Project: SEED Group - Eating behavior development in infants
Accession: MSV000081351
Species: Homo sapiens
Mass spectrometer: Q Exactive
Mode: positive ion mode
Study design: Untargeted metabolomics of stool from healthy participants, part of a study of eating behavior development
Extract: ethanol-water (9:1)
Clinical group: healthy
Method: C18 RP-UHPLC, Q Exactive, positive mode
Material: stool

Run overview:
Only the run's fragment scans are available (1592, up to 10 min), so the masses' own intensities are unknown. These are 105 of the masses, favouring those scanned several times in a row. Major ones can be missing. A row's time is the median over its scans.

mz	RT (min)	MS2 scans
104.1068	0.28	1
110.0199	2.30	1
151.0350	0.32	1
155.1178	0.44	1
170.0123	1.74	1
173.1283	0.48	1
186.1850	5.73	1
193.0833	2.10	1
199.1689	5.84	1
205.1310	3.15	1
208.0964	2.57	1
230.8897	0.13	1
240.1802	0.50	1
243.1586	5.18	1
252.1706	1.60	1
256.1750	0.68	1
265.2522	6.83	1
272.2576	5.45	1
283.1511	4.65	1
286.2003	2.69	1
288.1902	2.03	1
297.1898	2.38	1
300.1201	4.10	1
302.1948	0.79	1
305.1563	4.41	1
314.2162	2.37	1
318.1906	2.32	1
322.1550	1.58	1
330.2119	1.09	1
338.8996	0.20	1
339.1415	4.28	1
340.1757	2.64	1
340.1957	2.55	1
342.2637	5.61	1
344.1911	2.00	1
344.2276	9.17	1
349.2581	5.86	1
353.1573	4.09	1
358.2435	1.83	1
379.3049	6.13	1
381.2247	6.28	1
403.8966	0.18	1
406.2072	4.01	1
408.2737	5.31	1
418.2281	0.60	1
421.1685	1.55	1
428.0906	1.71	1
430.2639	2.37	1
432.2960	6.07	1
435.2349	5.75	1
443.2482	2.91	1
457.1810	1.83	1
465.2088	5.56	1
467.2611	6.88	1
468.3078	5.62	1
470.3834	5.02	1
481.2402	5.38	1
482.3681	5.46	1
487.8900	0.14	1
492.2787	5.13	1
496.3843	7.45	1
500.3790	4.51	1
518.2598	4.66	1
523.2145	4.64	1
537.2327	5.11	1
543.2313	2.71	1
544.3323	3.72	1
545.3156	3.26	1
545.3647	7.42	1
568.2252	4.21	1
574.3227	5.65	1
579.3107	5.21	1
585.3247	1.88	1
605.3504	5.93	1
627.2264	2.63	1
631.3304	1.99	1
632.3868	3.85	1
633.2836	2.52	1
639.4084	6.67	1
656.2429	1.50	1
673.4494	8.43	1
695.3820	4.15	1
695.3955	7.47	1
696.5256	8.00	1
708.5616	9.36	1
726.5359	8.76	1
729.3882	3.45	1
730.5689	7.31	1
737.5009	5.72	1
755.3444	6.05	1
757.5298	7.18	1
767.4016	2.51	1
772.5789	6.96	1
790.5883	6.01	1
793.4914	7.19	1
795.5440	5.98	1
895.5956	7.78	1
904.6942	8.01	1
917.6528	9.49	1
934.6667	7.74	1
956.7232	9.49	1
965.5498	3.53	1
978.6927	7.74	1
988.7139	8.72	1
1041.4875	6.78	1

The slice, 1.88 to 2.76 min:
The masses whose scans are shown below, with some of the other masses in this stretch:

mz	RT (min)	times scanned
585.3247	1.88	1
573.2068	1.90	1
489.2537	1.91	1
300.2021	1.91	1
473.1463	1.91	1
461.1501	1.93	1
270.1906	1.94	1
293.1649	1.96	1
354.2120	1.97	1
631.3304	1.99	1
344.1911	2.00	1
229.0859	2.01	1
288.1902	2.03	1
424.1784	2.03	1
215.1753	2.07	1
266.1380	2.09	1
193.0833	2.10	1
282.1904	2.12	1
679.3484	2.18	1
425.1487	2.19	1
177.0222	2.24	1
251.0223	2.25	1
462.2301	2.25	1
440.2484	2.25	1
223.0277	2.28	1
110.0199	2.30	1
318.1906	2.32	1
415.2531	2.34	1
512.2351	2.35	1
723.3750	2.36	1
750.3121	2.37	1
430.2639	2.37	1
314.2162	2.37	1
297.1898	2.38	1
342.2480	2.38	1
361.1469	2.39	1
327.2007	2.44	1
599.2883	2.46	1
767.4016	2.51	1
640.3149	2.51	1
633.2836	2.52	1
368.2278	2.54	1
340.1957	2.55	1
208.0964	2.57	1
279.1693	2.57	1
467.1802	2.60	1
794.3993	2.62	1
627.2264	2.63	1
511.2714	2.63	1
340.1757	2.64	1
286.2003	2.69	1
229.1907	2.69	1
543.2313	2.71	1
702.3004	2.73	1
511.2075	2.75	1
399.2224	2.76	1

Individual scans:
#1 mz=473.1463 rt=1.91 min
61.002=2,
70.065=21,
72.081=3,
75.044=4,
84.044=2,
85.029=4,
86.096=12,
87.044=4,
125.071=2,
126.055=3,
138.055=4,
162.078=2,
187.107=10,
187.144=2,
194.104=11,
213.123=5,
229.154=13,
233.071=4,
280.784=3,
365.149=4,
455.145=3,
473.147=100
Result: Small ions: 138.055 C7H8NO2+, 126.055 C6H8NO2+, 125.071 C6H9N2O+, 87.044 C4H7O2+, 86.096 C5H12N+, 85.029 C4H5O2+, 84.044 C4H6NO+, 75.044 C3H7O2+, 72.081 C4H10N+, 70.065 C4H8N+. Often a marker: 86.096 (leucine or isoleucine immonium), 70.065 (proline immonium); isomers are possible. Formula: undetermined. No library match.

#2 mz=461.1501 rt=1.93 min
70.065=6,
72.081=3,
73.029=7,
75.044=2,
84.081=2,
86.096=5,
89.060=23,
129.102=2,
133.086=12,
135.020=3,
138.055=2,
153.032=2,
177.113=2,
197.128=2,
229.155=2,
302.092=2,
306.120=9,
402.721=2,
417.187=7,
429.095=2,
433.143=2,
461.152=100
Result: Small ions: 138.055 C7H8NO2+, 129.102 C6H13N2O+, 89.060 C4H9O2+, 86.096 C5H12N+, 84.081 C5H10N+, 75.044 C3H7O2+, 73.029 C3H5O2+, 72.081 C4H10N+, 70.065 C4H8N+. Often a marker: 89.060 (polyethylene glycol unit), 86.096 (leucine or isoleucine immonium), 70.065 (proline immonium); isomers are possible. Formula: undetermined. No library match.

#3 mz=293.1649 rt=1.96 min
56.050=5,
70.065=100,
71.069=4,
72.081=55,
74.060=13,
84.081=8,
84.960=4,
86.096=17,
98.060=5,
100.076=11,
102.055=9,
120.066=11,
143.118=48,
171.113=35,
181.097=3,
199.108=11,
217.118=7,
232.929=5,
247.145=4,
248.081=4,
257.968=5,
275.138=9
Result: Small ions: 171.113 C8H15N2O2+, 143.118 C7H15N2O+, 120.066 C4H10NO3+, 102.055 C4H8NO2+, 100.076 C5H10NO+, 86.096 C5H12N+, 84.081 C5H10N+, 74.060 C3H8NO+, 72.081 C4H10N+, 70.065 C4H8N+. Often a marker: 86.096 (leucine or isoleucine immonium), 70.065 (proline immonium); isomers are possible. Ranked ion formulas (unconfirmed): C19H21N2O+, score 0.30. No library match.

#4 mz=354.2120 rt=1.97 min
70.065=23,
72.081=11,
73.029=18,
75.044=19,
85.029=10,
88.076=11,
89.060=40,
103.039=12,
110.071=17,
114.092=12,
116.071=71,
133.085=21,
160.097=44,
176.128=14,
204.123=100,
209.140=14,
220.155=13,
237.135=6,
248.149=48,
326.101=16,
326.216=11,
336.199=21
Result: The ion is C15H32NO8+. Confidence 0.97. Likely class: Carboxylic acids and derivatives.
Assigned peaks:
70.065: C4H8N+
72.081: C4H10N+
73.029: C3H5O2+
75.044: C3H7O2+
85.029: C4H5O2+
88.076: C4H10NO+
89.060: C4H9O2+
103.039: C4H7O3+
114.092: C6H12NO+
116.071: C5H10NO2+
160.097: C7H14NO3+
176.128: C8H18NO3+
204.123: C9H18NO4+
220.155: C10H22NO4+
248.149: C11H22NO5+
326.216: C14H32NO7+ (loss of CO)

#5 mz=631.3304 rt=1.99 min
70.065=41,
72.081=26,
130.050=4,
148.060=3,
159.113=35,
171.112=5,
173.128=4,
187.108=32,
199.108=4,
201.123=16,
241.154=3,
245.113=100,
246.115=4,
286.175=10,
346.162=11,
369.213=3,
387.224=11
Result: C27H47N6O11+; most likely C27H46N6O11 as [M+H]+. No structure assigned. Confidence 0.99.
Assigned peaks:
70.065: C4H8N+
72.081: C4H10N+
159.113: C7H15N2O2+
171.112: C8H15N2O2+
187.108: C8H15N2O3+
201.123: C9H17N2O3+
245.113: C10H17N2O5+
286.175: C13H24N3O4+
346.162: C14H24N3O7+

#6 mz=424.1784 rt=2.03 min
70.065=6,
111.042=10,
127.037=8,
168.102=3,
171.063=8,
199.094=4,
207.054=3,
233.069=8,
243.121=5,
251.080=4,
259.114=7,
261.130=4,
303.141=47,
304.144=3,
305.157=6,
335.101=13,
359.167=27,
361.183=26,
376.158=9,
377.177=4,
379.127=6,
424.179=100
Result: Small ions: 70.065 C4H8N+. Formula: undetermined. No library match.

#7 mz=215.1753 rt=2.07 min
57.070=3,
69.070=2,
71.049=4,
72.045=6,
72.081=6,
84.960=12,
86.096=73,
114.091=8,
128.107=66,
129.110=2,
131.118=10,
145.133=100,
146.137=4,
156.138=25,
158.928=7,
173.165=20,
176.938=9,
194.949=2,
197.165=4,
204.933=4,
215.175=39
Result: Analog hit: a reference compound | CCC(=O)NCCCCCNC(C)=O | [M+H]+ | delta +14.0157 | +CH2. (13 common, 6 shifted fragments) Formula C11H22N2O2, [M+H]+. Probably one more CH2 (methylated form or homolog); the site is not known.
Assigned peaks:
69.070: C5H9+
71.049: C4H7O+
72.045: C3H6NO+
72.081: C4H10N+
86.096: C5H12N+
114.091: C6H12NO+
128.107: C7H14NO+ (loss of C4H9NO)
131.118: C6H15N2O+ (loss of C5H8O)
145.133: C7H17N2O+ (loss of C4H6O)
156.138: C9H18NO+ (loss of C2H5NO)
173.165: C9H21N2O+ (loss of C2H2O)
197.165: C11H21N2O+ (loss of H2O)
215.175: precursor

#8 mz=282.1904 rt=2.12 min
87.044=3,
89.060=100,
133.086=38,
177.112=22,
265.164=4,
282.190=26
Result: The ion is C12H28NO6+. Confidence 1.00.
Assigned peaks:
89.060: C4H9O2+
177.112: C8H17O4+
282.190: precursor

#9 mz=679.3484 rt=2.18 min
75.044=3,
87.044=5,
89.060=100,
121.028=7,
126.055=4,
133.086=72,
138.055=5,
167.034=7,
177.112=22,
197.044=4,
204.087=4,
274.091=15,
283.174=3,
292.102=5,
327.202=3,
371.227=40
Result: Small ions: 89.060 C4H9O2+. Often a marker: 89.060 (polyethylene glycol unit); isomers are possible. Formula: undetermined. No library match.

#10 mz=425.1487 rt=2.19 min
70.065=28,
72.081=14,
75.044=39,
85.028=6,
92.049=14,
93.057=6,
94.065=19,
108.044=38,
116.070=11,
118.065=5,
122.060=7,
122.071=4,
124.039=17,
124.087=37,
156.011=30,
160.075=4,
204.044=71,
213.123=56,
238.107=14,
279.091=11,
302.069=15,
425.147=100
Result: C18H25N4O6S+; most likely C18H24N4O6S as [M+H]+. No structure assigned. Confidence 0.90.
Candidates for C18H24N4O6S [M+H]+, with the chance of each:
Cc1cc(C)nc(NS(=O)(=O)c2ccc(NC3OC(C)C(O)C(O)C3O)cc2)n1 (in silico) (22%)
something else (78%)
Assigned peaks:
70.065: C4H8N+
72.081: C4H10N+
75.044: C3H7O2+
85.028: C4H5O2+
92.049: C6H6N+
94.065: C6H8N+
108.044: C6H6NO+
116.070: C5H10NO2+
118.065: C8H8N+
122.060: C7H8NO+
122.071: C6H8N3+
124.039: C6H6NO2+
124.087: C6H10N3+
156.011: C6H6NO2S+
160.075: C10H10NO+
213.123: C10H17N2O3+
238.107: C12H16NO4+
279.091: C12H15N4O2S+
302.069: C12H16NO6S+
425.147: precursor

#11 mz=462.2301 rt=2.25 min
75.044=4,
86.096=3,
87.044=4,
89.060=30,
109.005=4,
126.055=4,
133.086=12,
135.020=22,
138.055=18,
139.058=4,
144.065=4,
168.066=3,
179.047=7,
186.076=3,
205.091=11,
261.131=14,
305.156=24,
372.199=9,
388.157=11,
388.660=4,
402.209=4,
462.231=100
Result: Best ion formula, uncertain: C19H37NNaO10+. Another ion of the same compound would help confirm this. Confidence 0.78.
Assigned peaks:
75.044: C3H7O2+
86.096: C5H12N+
87.044: C4H7O2+
89.060: C4H9O2+
126.055: C6H8NO2+
138.055: C7H8NO2+
144.065: C6H10NO3+
168.066: C8H10NO3+
186.076: C8H12NO4+
261.131: C10H22NaO6+
305.156: C12H26NaO7+
372.199: C16H31NNaO7+ (loss of C3H6O3)
388.157: C15H27NNaO9+ (loss of C4H10O)
402.209: C17H33NNaO8+ (loss of C2H4O2)
462.231: precursor

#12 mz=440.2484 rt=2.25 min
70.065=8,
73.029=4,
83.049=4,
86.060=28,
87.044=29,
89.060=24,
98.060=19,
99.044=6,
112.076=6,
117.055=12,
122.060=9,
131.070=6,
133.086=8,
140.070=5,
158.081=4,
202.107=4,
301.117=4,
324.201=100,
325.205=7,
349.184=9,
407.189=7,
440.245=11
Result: Best ion formula, uncertain: C19H38NO10+. Confidence 0.80.
Assigned peaks:
70.065: C4H8N+
73.029: C3H5O2+
86.060: C4H8NO+
87.044: C4H7O2+
89.060: C4H9O2+
98.060: C5H8NO+
99.044: C5H7O2+
112.076: C6H10NO+
117.055: C5H9O3+
122.060: C7H8NO+
131.070: C6H11O3+
140.070: C7H10NO2+
158.081: C7H12NO3+
324.201: C14H30NO7+
349.184: C16H29O8+ (loss of C3H9NO2)
440.245: precursor

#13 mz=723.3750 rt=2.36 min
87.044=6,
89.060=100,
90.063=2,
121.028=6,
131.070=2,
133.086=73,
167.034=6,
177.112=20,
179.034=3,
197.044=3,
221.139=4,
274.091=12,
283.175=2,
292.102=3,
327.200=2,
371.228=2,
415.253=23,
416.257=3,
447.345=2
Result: Small ions: 89.060 C4H9O2+, 87.044 C4H7O2+. Often a marker: 89.060 (polyethylene glycol unit); isomers are possible. Ranked ion formulas (unconfirmed): C29H59N2O18+, score 0.17. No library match.

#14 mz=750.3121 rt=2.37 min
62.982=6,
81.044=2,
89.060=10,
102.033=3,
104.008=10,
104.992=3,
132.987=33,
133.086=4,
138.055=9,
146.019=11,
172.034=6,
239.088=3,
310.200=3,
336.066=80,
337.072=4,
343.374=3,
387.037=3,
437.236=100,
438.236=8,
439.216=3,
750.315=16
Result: Small ions: 138.055 C7H8NO2+, 89.060 C4H9O2+. Formula: undetermined. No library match.

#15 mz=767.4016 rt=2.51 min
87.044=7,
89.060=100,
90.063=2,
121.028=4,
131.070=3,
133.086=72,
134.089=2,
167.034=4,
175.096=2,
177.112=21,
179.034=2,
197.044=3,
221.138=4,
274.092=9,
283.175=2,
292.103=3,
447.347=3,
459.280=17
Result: Small ions: 89.060 C4H9O2+, 87.044 C4H7O2+. Often a marker: 89.060 (polyethylene glycol unit); isomers are possible. Formula: undetermined. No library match.

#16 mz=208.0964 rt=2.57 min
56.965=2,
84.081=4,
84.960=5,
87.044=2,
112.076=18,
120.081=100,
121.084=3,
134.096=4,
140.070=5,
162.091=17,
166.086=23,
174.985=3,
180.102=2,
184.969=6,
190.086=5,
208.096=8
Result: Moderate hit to N-acetylphenylalanine, c1ccccc1CC(NC(C)=O)C(=O)O; C11H13NO3 as [M+H]+. The formula is firmer than the structure.
Assigned peaks:
120.081: C8H10N+ (loss of C3H4O3)
162.091: C10H12NO+ (loss of CH2O2)
166.086: C9H12NO2+ (loss of C2H2O)
208.096: precursor

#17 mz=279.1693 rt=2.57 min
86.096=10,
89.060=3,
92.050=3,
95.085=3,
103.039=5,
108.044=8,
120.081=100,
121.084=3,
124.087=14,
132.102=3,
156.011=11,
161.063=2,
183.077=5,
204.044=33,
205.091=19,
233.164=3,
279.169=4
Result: C15H23N2O3+; most likely C15H22N2O3 as [M+H]+. No structure assigned. Confidence 0.97.
Candidates for C15H22N2O3 [M+H]+, with the chance of each:
H-Phe-Leu-OH, CC(C)CC(NC(=O)C(N)Cc1ccccc1)C(=O)O (6%)
Phenylalanylisoleucine, CCC(C)C(NC(=O)C(N)Cc1ccccc1)C(=O)O (4%)
something else (90%)
Assigned peaks:
86.096: C5H12N+
103.039: C4H7O3+
108.044: C6H6NO+
120.081: C8H10N+
279.169: precursor

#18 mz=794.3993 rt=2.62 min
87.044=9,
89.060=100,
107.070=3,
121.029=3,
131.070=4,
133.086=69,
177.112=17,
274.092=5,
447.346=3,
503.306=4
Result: Small ions: 89.060 C4H9O2+, 87.044 C4H7O2+. Often a marker: 89.060 (polyethylene glycol unit); isomers are possible. Formula: undetermined. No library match.

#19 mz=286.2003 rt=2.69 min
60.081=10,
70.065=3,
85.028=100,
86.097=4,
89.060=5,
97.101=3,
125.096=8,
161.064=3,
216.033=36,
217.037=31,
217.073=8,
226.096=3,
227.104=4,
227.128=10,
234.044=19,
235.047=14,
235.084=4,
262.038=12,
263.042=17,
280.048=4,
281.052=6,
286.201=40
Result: Level 3: CAR 8:1 | C15H27NO4 | [M+H]+. Double-bond position and branching are not determined.
Assigned peaks:
60.081: C3H10N+
85.028: C4H5O2+
86.097: C5H12N+
125.096: C8H13O+
227.128: C12H19O4+ (loss of C3H9N)
286.201: precursor

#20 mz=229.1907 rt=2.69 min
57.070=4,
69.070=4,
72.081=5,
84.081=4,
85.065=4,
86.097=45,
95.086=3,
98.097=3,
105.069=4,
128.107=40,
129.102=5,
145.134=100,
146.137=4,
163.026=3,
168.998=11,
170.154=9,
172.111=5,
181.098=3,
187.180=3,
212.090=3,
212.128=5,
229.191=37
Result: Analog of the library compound (CCC(=O)NCCCCCNC(C)=O); mass difference +28.0313, +C2H4. 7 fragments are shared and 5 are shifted. So [M+H]+ of C12H24N2O2. The link is tentative.
Assigned peaks:
69.070: C5H9+
72.081: C4H10N+
84.081: C5H10N+
85.065: C5H9O+
86.097: C5H12N+
98.097: C6H12N+
128.107: C7H14NO+
129.102: C6H13N2O+
145.134: C7H17N2O+ (loss of C5H8O)
170.154: C10H20NO+ (loss of C2H5NO)
187.180: C10H23N2O+ (loss of C2H2O)
229.191: precursor

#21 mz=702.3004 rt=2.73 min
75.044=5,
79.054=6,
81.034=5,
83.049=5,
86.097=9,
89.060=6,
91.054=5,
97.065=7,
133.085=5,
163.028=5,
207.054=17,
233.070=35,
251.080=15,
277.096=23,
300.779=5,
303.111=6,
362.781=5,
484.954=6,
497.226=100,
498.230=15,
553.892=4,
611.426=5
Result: Small ions: 97.065 C6H9O+, 91.054 C7H7+, 89.060 C4H9O2+, 86.097 C5H12N+, 83.049 C5H7O+, 81.034 C5H5O+, 79.054 C6H7+. Ranked ion formulas (unconfirmed): C29H54NO14P2+, score 0.10. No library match.

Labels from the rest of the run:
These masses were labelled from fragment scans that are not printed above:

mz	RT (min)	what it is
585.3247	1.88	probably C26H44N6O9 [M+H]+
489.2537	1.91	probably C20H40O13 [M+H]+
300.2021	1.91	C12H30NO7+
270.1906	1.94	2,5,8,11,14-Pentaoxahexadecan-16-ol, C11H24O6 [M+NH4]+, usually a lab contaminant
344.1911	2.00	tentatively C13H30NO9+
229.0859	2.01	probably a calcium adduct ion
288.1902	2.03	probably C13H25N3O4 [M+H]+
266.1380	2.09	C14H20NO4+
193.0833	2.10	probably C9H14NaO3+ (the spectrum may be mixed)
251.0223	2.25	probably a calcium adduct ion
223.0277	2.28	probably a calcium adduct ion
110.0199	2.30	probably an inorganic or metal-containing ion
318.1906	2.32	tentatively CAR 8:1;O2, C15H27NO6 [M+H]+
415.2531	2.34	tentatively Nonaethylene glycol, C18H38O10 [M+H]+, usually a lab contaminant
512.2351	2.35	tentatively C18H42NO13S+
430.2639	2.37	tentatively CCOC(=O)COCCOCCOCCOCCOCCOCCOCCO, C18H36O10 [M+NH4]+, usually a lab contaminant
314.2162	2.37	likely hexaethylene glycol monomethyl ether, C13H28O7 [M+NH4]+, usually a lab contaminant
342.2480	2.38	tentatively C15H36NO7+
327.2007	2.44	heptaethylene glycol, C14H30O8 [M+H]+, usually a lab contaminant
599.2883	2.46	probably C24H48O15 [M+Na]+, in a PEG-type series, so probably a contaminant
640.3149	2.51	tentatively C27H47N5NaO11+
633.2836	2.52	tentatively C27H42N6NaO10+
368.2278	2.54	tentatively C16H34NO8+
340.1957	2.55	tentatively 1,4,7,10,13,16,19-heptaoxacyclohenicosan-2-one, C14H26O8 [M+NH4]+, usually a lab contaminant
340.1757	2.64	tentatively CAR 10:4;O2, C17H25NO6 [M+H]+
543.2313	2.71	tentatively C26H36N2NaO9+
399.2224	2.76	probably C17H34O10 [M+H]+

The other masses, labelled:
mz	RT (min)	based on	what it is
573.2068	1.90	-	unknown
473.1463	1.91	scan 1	unknown
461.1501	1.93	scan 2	unknown
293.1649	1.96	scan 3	unknown
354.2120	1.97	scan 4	C15H32NO8+
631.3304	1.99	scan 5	probably C27H46N6O11 [M+H]+
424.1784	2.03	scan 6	unknown
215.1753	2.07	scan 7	probably C11H22N2O2 [M+H]+
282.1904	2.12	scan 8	C12H28NO6+
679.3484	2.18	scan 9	unknown
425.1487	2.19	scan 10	probably C18H24N4O6S [M+H]+
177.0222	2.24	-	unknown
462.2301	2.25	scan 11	tentatively C19H37NNaO10+
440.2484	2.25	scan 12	tentatively C19H38NO10+
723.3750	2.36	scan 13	unknown
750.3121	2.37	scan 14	unknown
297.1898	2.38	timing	probably [M+H]+ of the molecule that gives 314.2162 (likely hexaethylene glycol monomethyl ether), usually a lab contaminant
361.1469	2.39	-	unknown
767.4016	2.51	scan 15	unknown
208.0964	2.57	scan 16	tentatively N-acetylphenylalanine or an isomer, C11H13NO3 [M+H]+
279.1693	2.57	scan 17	probably C15H22N2O3 [M+H]+
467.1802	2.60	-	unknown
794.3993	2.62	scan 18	unknown
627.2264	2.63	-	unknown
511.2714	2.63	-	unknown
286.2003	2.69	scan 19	CAR 8:1, C15H27NO4 [M+H]+
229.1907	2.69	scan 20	probably C12H24N2O2 [M+H]+
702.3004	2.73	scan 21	unknown
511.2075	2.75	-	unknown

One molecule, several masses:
- At 2.37 min, 2 masses probably come from one molecule, likely hexaethylene glycol monomethyl ether (C13H28O7), usually a lab contaminant: 314.2162 [M+NH4]+ and 297.1898 [M+H]+.